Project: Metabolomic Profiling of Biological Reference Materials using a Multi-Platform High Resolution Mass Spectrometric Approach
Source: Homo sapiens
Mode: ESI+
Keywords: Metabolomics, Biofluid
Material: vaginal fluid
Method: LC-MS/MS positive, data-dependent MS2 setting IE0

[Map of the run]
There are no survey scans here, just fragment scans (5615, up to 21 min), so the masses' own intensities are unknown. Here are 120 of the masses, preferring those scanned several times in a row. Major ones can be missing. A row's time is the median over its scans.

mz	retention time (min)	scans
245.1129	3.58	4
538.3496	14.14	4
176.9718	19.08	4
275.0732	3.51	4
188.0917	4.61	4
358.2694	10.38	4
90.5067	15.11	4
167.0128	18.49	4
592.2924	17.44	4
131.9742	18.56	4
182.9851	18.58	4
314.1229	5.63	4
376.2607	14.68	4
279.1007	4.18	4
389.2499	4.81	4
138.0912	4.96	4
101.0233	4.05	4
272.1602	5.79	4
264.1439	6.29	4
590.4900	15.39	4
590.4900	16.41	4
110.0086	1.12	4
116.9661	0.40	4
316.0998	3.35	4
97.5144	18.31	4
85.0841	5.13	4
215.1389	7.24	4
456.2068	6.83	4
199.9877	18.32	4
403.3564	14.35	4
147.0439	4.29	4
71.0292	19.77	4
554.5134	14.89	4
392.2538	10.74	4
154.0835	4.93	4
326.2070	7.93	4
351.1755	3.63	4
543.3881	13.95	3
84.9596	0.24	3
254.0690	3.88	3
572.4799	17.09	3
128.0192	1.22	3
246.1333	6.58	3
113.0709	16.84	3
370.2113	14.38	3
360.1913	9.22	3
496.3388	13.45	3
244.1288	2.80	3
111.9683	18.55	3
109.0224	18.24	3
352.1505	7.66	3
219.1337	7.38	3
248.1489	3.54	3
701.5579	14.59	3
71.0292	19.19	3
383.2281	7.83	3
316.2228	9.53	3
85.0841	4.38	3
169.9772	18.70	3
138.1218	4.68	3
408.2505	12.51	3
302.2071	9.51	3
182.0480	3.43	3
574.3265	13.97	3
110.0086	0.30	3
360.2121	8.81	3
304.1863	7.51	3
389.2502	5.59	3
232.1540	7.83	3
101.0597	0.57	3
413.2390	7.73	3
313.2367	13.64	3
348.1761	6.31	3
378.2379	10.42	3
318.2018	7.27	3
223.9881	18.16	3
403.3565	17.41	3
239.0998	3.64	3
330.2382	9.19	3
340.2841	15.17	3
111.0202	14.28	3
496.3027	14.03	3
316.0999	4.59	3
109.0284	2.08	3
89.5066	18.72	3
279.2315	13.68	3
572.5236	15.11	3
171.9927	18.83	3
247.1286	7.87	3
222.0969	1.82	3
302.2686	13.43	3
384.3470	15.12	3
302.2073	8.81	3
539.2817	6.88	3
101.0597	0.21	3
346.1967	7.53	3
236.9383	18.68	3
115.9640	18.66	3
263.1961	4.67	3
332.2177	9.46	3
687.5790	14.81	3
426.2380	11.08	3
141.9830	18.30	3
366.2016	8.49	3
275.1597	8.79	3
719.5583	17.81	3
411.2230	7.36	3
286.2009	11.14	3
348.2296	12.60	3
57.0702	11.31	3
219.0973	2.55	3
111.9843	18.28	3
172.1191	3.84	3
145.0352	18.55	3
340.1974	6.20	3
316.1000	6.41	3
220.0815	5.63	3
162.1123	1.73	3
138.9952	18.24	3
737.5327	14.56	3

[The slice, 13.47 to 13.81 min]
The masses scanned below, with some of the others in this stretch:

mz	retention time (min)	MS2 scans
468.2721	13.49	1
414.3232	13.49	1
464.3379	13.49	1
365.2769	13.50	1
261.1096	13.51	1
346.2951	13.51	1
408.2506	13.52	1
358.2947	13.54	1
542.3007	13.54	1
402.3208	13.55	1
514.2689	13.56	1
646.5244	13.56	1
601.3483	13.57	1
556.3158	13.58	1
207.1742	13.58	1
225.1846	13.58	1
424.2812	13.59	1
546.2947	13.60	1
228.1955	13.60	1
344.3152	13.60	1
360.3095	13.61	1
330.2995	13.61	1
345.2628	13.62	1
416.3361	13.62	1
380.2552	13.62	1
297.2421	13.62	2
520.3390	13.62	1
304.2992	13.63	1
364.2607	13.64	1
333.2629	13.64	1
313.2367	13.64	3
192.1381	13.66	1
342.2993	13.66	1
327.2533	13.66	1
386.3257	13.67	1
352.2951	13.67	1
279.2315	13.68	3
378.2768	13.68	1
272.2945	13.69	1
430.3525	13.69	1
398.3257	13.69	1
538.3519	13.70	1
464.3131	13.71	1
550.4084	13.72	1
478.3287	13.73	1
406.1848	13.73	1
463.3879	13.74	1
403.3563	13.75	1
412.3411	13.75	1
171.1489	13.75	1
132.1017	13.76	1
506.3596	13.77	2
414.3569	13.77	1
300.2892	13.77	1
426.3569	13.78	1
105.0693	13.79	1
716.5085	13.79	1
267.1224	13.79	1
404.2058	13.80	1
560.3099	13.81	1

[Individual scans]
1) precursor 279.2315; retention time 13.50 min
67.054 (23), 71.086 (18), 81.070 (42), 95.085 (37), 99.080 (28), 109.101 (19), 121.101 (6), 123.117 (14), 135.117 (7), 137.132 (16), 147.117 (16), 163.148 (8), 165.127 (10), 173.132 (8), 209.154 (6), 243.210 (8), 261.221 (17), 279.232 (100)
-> Ion formula C18H31O2+; adduct and structure open. Estimated probability 1.00. Likely class: Fatty Acyls.
Peaks: 67.054: C5H7+; 71.086: C5H11+; 81.070: C6H9+; 95.085: C7H11+; 99.080: C6H11O+; 109.101: C8H13+; 121.101: C9H13+; 123.117: C9H15+; 135.117: C10H15+; 137.132: C10H17+; 147.117: C11H15+; 163.148: C12H19+; 165.127: C11H17O+; 209.154: C13H21O2+; 243.210: C18H27+; 261.221: C18H29O+; 279.232: precursor

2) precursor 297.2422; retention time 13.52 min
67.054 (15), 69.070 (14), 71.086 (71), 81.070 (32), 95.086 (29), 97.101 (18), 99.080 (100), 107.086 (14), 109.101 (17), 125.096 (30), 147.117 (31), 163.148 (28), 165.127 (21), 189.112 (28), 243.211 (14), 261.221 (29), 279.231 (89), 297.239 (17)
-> Ion formula C18H33O3+; adduct and structure open. Estimated probability 1.00.
Peaks: 67.054: C5H7+; 69.070: C5H9+; 71.086: C5H11+; 81.070: C6H9+; 95.086: C7H11+; 97.101: C7H13+; 99.080: C6H11O+; 107.086: C8H11+; 109.101: C8H13+; 125.096: C8H13O+; 147.117: C11H15+; 163.148: C12H19+; 165.127: C11H17O+; 243.211: C18H27+; 261.221: C18H29O+; 279.231: C18H31O2+; 297.239: precursor

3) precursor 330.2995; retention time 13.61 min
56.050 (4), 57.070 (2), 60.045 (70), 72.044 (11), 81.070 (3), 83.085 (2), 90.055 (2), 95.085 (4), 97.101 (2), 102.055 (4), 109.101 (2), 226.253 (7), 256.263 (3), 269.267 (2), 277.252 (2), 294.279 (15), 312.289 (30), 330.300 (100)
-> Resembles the [M+H]+ spectrum of Cer 20:0;O3 (m/z 360.3108); the precursor differs by -CH2O. (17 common, 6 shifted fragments) So [M+H]+ of C19H39NO3. The formula is firmer than the structure.
Peaks: 56.050: C3H6N+; 57.070: C4H9+; 60.045: C2H6NO+; 72.044: C3H6NO+; 81.070: C6H9+; 83.085: C6H11+; 90.055: C3H8NO2+; 95.085: C7H11+; 97.101: C7H13+; 102.055: C4H8NO2+; 109.101: C8H13+; 294.279: C19H36NO+; 312.289: C19H38NO2+; 330.300: precursor

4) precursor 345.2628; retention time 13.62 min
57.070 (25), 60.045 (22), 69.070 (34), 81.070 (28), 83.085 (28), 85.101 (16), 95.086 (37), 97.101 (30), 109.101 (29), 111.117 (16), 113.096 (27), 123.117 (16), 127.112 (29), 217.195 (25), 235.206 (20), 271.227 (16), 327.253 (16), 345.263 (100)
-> Likely formula C19H36O5 ([M+H]+, ion C19H37O5+). Estimated probability 0.94.
Peaks: 57.070: C4H9+; 69.070: C5H9+; 81.070: C6H9+; 83.085: C6H11+; 85.101: C6H13+; 95.086: C7H11+; 97.101: C7H13+; 109.101: C8H13+; 111.117: C8H15+; 113.096: C7H13O+; 123.117: C9H15+; 127.112: C8H15O+; 217.195: C16H25+; 235.206: C16H27O+; 271.227: C16H31O3+; 327.253: C19H35O4+; 345.263: precursor

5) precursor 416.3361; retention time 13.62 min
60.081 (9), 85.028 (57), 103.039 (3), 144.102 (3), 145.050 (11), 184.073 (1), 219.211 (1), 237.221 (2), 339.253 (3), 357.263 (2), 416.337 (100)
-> Lipid: CAR 16:0;O (C23H45NO5, [M+H]+).
Peaks: 60.081: C3H10N+; 85.028: C4H5O2+; 103.039: C4H7O3+; 144.102: C7H14NO2+; 145.050: C6H9O4+; 339.253: C20H35O4+; 416.337: precursor

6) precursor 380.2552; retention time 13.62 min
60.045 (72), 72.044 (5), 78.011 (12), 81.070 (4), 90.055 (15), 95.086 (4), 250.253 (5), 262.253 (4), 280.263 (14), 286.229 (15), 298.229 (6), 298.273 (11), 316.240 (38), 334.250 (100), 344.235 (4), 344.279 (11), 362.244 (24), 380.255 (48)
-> Tentative composition C18H39NO5P+. Estimated probability 0.77.
Peaks: 60.045: C2H6NO+; 72.044: C3H6NO+; 90.055: C3H8NO2+; 250.253: C17H32N+; 280.263: C18H34NO+; 298.273: C18H36NO2+; 334.250: C17H37NO3P+; 362.244: C18H37NO4P+; 380.255: precursor

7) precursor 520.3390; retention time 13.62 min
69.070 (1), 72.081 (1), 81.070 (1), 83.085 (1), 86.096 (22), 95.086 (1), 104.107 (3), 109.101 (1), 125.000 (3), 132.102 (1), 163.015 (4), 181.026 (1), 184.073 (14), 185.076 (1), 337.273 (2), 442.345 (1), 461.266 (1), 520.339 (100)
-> Likely formula C26H50NO7P ([M+H]+, ion C26H51NO7P+). Estimated probability 0.93. Likely class: Glycerophospholipids.
Peaks: 72.081: C4H10N+; 81.070: C6H9+; 86.096: C5H12N+; 104.107: C5H14NO+; 125.000: C2H6O4P+; 163.015: C5H8O4P+; 181.026: C5H10O5P+; 184.073: C5H15NO4P+; 337.273: C21H37O3+; 461.266: C23H42O7P+; 520.339: precursor

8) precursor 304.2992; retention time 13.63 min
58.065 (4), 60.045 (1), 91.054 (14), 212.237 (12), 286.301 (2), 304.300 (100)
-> [M]+ of C21H38N: Benzododecinium, CCCCCCCCCCCC[N+](C)(C)Cc1ccccc1, or an isomer much like it. Estimated probability 0.96.
Peaks: 58.065: C3H8N+; 91.054: C7H7+; 212.237: C14H30N+; 304.300: precursor

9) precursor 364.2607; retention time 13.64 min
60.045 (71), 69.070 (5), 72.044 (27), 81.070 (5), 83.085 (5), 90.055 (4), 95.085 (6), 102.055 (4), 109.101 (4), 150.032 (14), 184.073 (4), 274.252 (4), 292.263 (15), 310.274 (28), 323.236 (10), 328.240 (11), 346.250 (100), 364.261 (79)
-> Precursor loses H2O to 346.250, 2 H2O to 328.240. Low-mass fragments fit 95.085 C7H11+, 72.044 C3H6NO+, 69.070 C5H9+, 60.045 C2H6NO+. Ranked ion formulas (unconfirmed): C18H39NO4P+ 0.37. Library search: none.

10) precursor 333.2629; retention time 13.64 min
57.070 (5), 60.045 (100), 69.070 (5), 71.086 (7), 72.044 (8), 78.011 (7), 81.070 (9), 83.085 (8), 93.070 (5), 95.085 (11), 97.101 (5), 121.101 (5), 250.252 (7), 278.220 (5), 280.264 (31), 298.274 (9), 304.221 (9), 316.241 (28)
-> Low-mass fragments fit 121.101 C9H13+, 97.101 C7H13+, 95.085 C7H11+, 83.085 C6H11+, 81.070 C6H9+, 72.044 C3H6NO+, 71.086 C5H11+, 69.070 C5H9+, 60.045 C2H6NO+. No confident formula. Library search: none.

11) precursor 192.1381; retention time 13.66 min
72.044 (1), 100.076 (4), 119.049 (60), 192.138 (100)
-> [M+H]+, C12H17NO, CCN(CC)C(=O)c1cccc(C)c1, DEET [level 2]. Class: Benzenoids > Benzene and substituted derivatives.
Peaks: 72.044: C3H6NO+; 100.076: C5H10NO+ (*C(=O)N(CC)CC); 119.049: C8H7O+ (*C(=O)c1cccc(C)c1); 192.138: precursor

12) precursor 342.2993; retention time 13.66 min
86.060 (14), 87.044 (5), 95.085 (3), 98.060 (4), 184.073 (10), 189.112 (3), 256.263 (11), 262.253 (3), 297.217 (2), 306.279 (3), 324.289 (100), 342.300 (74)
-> Ion formula C20H40NO3+; adduct and structure open. Estimated probability 0.97.
Peaks: 86.060: C4H8NO+; 87.044: C4H7O2+; 98.060: C5H8NO+; 256.263: C16H34NO+; 324.289: C20H38NO2+; 342.300: precursor

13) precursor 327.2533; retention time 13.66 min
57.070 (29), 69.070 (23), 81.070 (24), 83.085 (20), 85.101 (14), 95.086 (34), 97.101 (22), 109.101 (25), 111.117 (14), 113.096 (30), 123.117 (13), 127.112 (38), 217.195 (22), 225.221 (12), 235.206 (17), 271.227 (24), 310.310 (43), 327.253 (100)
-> Appears at about the same time as scan 4, and together they fit one molecule, C19H36O5, as [M+H]+ there and [M+H-H2O]+ here. Going by this scan only: Low-mass fragments fit 127.112 C8H15O+, 123.117 C9H15+, 113.096 C7H13O+, 111.117 C8H15+, 109.101 C8H13+, 97.101 C7H13+, 95.086 C7H11+, 85.101 C6H13+, 83.085 C6H11+, 81.070 C6H9+, 69.070 C5H9+, 57.070 C4H9+. No confident formula. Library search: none.

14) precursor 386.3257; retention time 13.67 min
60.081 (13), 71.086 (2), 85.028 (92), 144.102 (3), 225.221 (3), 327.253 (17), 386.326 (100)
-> Lipid: CAR 15:0 (C22H43NO4, [M+H]+).
Peaks: 60.081: C3H10N+; 85.028: C4H5O2+; 327.253: C19H35O4+; 386.326: precursor

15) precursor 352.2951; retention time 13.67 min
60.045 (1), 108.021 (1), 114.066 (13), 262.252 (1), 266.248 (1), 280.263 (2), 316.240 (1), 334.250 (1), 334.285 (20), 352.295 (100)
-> Best formula C20H37N3O2 as [M+H]+; not identified further.
Peaks: 60.045: C2H6NO+; 114.066: C4H8N3O+; 280.263: C18H34NO+; 334.285: C20H36N3O+; 352.295: precursor

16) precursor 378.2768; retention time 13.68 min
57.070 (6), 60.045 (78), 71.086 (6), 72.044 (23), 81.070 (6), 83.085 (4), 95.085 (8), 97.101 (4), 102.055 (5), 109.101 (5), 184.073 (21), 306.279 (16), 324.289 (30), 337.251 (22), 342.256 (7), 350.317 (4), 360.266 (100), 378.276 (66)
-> Tentative composition C19H41NO4P+. Estimated probability 0.53.
Chance of each structure for C19H40NO4P [M+H]+: CCCCCCCCCCCCCCC(O)C1OP(C)(=O)OCC1N: 0.15; other: 0.85
Peaks: 57.070: C4H9+; 60.045: C2H6NO+; 71.086: C5H11+; 72.044: C3H6NO+; 81.070: C6H9+; 83.085: C6H11+; 95.085: C7H11+; 109.101: C8H13+; 184.073: C5H15NO4P+; 337.251: C17H38O4P+; 360.266: C19H39NO3P+; 378.276: precursor

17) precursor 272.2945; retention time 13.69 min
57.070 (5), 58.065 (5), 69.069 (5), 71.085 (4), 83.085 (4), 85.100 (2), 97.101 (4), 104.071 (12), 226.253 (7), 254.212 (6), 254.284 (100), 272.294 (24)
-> A weak lead: SPB 17:0;O, C17H37NO, [M+H]+. Estimated probability 0.78.
Peaks: 57.070: C4H9+; 58.065: C3H8N+; 69.069: C5H9+; 97.101: C7H13+; 226.253: C15H32N+; 254.284: C17H36N+; 272.294: precursor

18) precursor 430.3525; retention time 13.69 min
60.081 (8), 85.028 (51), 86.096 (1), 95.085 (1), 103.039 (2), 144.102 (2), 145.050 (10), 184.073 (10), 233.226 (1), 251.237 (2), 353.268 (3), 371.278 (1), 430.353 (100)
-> [M+H]+ of CAR 17:0;O, C24H47NO5 (rule-based lipid annotation).
Peaks: 60.081: C3H10N+; 85.028: C4H5O2+; 103.039: C4H7O3+; 144.102: C7H14NO2+; 145.050: C6H9O4+; 353.268: C21H37O4+; 430.353: precursor

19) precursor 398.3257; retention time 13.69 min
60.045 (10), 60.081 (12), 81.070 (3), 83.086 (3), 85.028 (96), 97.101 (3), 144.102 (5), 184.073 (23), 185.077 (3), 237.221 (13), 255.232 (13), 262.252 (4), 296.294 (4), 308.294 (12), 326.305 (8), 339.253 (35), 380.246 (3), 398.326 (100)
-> Elutes with scan 5, and together they fit one molecule, C23H45NO5, as [M+H]+ there and [M+H-H2O]+ here. Without that clue: acylcarnitine; CAR 16:1; C23H43NO4; [M+H]+.
Peaks: 60.045: C2H6NO+; 60.081: C3H10N+; 85.028: C4H5O2+; 144.102: C7H14NO2+; 237.221: C16H29O+; 255.232: C16H31O2+; 296.294: C19H38NO+; 308.294: C20H38NO+; 326.305: C20H40NO2+; 339.253: C20H35O4+; 398.326: precursor

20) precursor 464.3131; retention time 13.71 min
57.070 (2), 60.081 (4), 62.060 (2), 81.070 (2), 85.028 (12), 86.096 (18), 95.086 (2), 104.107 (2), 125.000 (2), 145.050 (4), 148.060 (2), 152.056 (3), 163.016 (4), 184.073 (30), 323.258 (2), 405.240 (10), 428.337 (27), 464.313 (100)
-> Precursor loses HCl to 428.337, C3H9N to 405.240. Low-mass fragments fit 148.060 C5H10NO4+, 145.050 C6H9O4+, 104.107 C5H14NO+, 95.086 C7H11+, 86.096 C5H12N+, 85.028 C4H5O2+, 81.070 C6H9+, 62.060 C2H8NO+, 60.081 C3H10N+, 57.070 C4H9+. Ranked ion formulas (unconfirmed): C24H47ClNO5+ 0.10. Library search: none.

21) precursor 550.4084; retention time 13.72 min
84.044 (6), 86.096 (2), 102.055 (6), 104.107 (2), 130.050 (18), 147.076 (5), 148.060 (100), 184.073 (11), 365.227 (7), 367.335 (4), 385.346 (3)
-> Low-mass fragments fit 148.060 C5H10NO4+, 130.050 C5H8NO3+, 102.055 C4H8NO2+, 84.044 C4H6NO+. Ranked ion formulas (unconfirmed): C32H56NO6+ 0.48. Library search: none.

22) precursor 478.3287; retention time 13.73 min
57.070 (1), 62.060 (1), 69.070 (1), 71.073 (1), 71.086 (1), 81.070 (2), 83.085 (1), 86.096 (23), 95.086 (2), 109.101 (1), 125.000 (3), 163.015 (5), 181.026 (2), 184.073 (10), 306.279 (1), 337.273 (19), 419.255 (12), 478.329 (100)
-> A weak lead: LPC 16:0, C24H50NO7P, [M+H-H2O]+. Estimated probability 0.53.
Peaks: 57.070: C4H9+; 62.060: C2H8NO+; 69.070: C5H9+; 71.086: C5H11+; 81.070: C6H9+; 83.085: C6H11+; 86.096: C5H12N+; 95.086: C7H11+; 109.101: C8H13+; 125.000: C2H6O4P+; 163.015: C5H8O4P+; 181.026: C5H10O5P+; 184.073: C5H15NO4P+; 337.273: C21H37O3+; 419.255: C21H40O6P+; 478.329: precursor

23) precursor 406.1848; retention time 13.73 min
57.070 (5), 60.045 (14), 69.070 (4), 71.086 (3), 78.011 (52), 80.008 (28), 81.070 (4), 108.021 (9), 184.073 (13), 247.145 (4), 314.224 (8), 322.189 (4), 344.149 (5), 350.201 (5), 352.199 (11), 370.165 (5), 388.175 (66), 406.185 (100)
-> Precursor loses H2O to 388.175. Low-mass fragments fit 81.070 C6H9+, 71.086 C5H11+, 69.070 C5H9+, 60.045 C2H6NO+, 57.070 C4H9+. No confident formula. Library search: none.

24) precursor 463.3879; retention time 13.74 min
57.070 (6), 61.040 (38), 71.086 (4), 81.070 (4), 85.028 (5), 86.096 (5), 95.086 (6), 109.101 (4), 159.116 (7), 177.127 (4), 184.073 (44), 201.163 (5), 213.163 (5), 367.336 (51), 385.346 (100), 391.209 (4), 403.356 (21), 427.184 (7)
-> Low-mass fragments fit 159.116 C12H15+, 95.086 C7H11+, 86.096 C5H12N+, 57.070 C4H9+. No confident formula. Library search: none.

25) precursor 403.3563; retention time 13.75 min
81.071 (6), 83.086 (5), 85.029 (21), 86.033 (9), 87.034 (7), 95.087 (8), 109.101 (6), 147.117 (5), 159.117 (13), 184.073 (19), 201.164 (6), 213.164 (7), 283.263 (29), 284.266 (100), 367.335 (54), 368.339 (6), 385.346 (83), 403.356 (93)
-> Ion formula C27H47O2+; adduct and structure open. Estimated probability 0.93. Likely class: Steroids and steroid derivatives.
Peaks: 81.071: C6H9+; 83.086: C6H11+; 85.029: C4H5O2+; 109.101: C8H13+; 147.117: C11H15+; 159.117: C12H15+; 201.164: C15H21+; 213.164: C16H21+; 283.263: C18H35O2+; 367.335: C27H43+; 385.346: C27H45O+; 403.356: precursor

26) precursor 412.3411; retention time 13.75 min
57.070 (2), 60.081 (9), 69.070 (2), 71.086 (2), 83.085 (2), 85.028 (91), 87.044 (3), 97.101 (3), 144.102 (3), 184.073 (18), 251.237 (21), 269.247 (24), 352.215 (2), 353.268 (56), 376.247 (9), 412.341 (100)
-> Comes out with scan 18, and the two masses fit one molecule, C24H47NO5, as [M+H]+ there and [M+H-H2O]+ here. Going by this scan only: Lipid: CAR 17:1 (C24H45NO4, [M+H]+). The chain is known only by its carbons and double bonds.
Peaks: 60.081: C3H10N+; 85.028: C4H5O2+; 251.237: C17H31O+; 269.247: C17H33O2+; 353.268: C21H37O4+; 412.341: precursor

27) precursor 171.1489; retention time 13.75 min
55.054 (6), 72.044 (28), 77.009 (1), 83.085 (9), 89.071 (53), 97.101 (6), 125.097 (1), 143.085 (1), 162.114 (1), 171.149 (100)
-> Likely formula C9H18N2O ([M+H]+, ion C9H19N2O+). Estimated probability 0.89.
Chance of each structure for C9H18N2O [M+H]+: 3-Cyclohexyl-1,1-dimethylurea, CN(C)C(=O)NC1CCCCC1: 0.28; other: 0.72
Peaks: 55.054: C4H7+; 72.044: C3H6NO+; 83.085: C6H11+; 89.071: C3H9N2O+; 97.101: C7H13+; 171.149: precursor

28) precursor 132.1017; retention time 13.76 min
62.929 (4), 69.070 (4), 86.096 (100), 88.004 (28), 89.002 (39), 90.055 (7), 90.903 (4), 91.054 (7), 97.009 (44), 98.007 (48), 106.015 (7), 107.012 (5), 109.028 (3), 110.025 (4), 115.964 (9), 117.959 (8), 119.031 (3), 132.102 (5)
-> Likely formula C6H13NO2 ([M+H]+, ion C6H14NO2+). Some main peaks are unassigned, so the spectrum may be mixed.

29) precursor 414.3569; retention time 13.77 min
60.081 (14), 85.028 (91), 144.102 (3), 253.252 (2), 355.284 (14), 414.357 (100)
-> Fragments are those of a acylcarnitine. Mass fits CAR 17:0, C24H47NO4, as [M+H]+.
Peaks: 60.081: C3H10N+; 85.028: C4H5O2+; 355.284: C21H39O4+; 414.357: precursor

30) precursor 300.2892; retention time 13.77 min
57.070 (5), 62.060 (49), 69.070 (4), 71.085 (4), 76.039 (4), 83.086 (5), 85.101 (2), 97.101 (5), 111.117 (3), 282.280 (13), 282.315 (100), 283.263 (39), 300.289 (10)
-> Level 3: NAE 16:0 | C18H37NO2 | [M+H]+.
Peaks: 57.070: C4H9+; 62.060: C2H8NO+; 69.070: C5H9+; 71.085: C5H11+; 83.086: C6H11+; 97.101: C7H13+; 282.280: C18H36NO+; 283.263: C18H35O2+; 300.289: precursor

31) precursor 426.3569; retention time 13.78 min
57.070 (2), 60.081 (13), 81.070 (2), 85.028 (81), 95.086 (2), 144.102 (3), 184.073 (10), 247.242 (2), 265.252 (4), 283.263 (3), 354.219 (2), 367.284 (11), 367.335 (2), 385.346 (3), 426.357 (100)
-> Ion formula C25H48NO4+; adduct and structure open. Estimated probability 1.00. Likely class: Fatty Acyls.
Peaks: 60.081: C3H10N+; 85.028: C4H5O2+; 144.102: C7H14NO2+; 265.252: C18H33O+; 367.284: C22H39O4+; 426.357: precursor

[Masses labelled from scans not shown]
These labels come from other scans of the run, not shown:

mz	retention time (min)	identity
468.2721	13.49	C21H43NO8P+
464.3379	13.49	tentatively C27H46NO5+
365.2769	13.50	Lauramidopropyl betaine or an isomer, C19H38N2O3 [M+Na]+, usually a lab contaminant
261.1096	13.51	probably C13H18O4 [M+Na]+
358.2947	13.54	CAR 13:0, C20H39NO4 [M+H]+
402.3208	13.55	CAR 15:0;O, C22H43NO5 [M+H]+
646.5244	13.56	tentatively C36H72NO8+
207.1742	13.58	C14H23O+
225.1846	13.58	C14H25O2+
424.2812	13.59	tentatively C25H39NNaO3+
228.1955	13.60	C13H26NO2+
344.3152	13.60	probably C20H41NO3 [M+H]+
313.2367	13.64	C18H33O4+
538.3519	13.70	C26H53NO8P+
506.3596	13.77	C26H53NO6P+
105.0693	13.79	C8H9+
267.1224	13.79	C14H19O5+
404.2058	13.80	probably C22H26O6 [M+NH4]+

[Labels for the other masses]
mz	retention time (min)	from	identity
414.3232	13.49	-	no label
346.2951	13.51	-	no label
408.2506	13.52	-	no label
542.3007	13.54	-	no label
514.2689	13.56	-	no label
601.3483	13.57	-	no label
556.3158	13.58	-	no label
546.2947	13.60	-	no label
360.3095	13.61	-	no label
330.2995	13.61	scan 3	probably C19H39NO3 [M+H]+
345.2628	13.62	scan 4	probably C19H36O5 [M+H]+
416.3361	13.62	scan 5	CAR 16:0;O, C23H45NO5 [M+H]+
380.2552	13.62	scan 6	tentatively C18H39NO5P+
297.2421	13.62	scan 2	C18H33O3+
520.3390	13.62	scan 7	probably C26H50NO7P [M+H]+
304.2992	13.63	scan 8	Benzododecinium or an isomer, C21H38N [M]+, usually a lab contaminant
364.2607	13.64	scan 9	no label
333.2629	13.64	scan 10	no label
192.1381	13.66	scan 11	putatively DEET, C12H17NO [M+H]+
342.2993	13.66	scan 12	C20H40NO3+
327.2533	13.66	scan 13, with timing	probably [M+H-H2O]+ of the molecule that gives 345.2628 (C19H36O5)
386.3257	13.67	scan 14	CAR 15:0, C22H43NO4 [M+H]+
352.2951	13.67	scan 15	probably C20H37N3O2 [M+H]+
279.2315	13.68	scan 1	C18H31O2+
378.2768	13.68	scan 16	tentatively C19H41NO4P+
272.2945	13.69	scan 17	tentatively SPB 17:0;O, C17H37NO [M+H]+
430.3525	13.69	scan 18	CAR 17:0;O, C24H47NO5 [M+H]+
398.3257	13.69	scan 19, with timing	CAR 16:1, C23H43NO4 [M+H]+, though it may just be [M+H-H2O]+ of the molecule that gives 416.3361 (CAR 16:0;O)
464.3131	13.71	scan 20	no label
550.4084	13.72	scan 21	no label
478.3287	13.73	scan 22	tentatively LPC 16:0, C24H50NO7P [M+H-H2O]+
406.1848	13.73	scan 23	no label
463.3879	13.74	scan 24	no label
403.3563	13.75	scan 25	C27H47O2+
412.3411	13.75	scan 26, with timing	CAR 17:1, C24H45NO4 [M+H]+, though it may just be [M+H-H2O]+ of the molecule that gives 430.3525 (CAR 17:0;O)
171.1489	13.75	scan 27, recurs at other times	probably C9H18N2O [M+H]+ (perhaps background, or a peak's tail)
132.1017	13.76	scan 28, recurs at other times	probably C6H13NO2 [M+H]+ (the spectrum may be mixed) (perhaps background, or a peak's tail)
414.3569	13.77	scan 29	CAR 17:0, C24H47NO4 [M+H]+
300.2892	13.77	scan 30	NAE 16:0, C18H37NO2 [M+H]+
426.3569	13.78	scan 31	C25H48NO4+
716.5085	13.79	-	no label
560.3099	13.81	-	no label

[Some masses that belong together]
- At 13.62 min, 2 masses probably come from one molecule, C19H36O5: 345.2628 [M+H]+ and 327.2533 [M+H-H2O]+.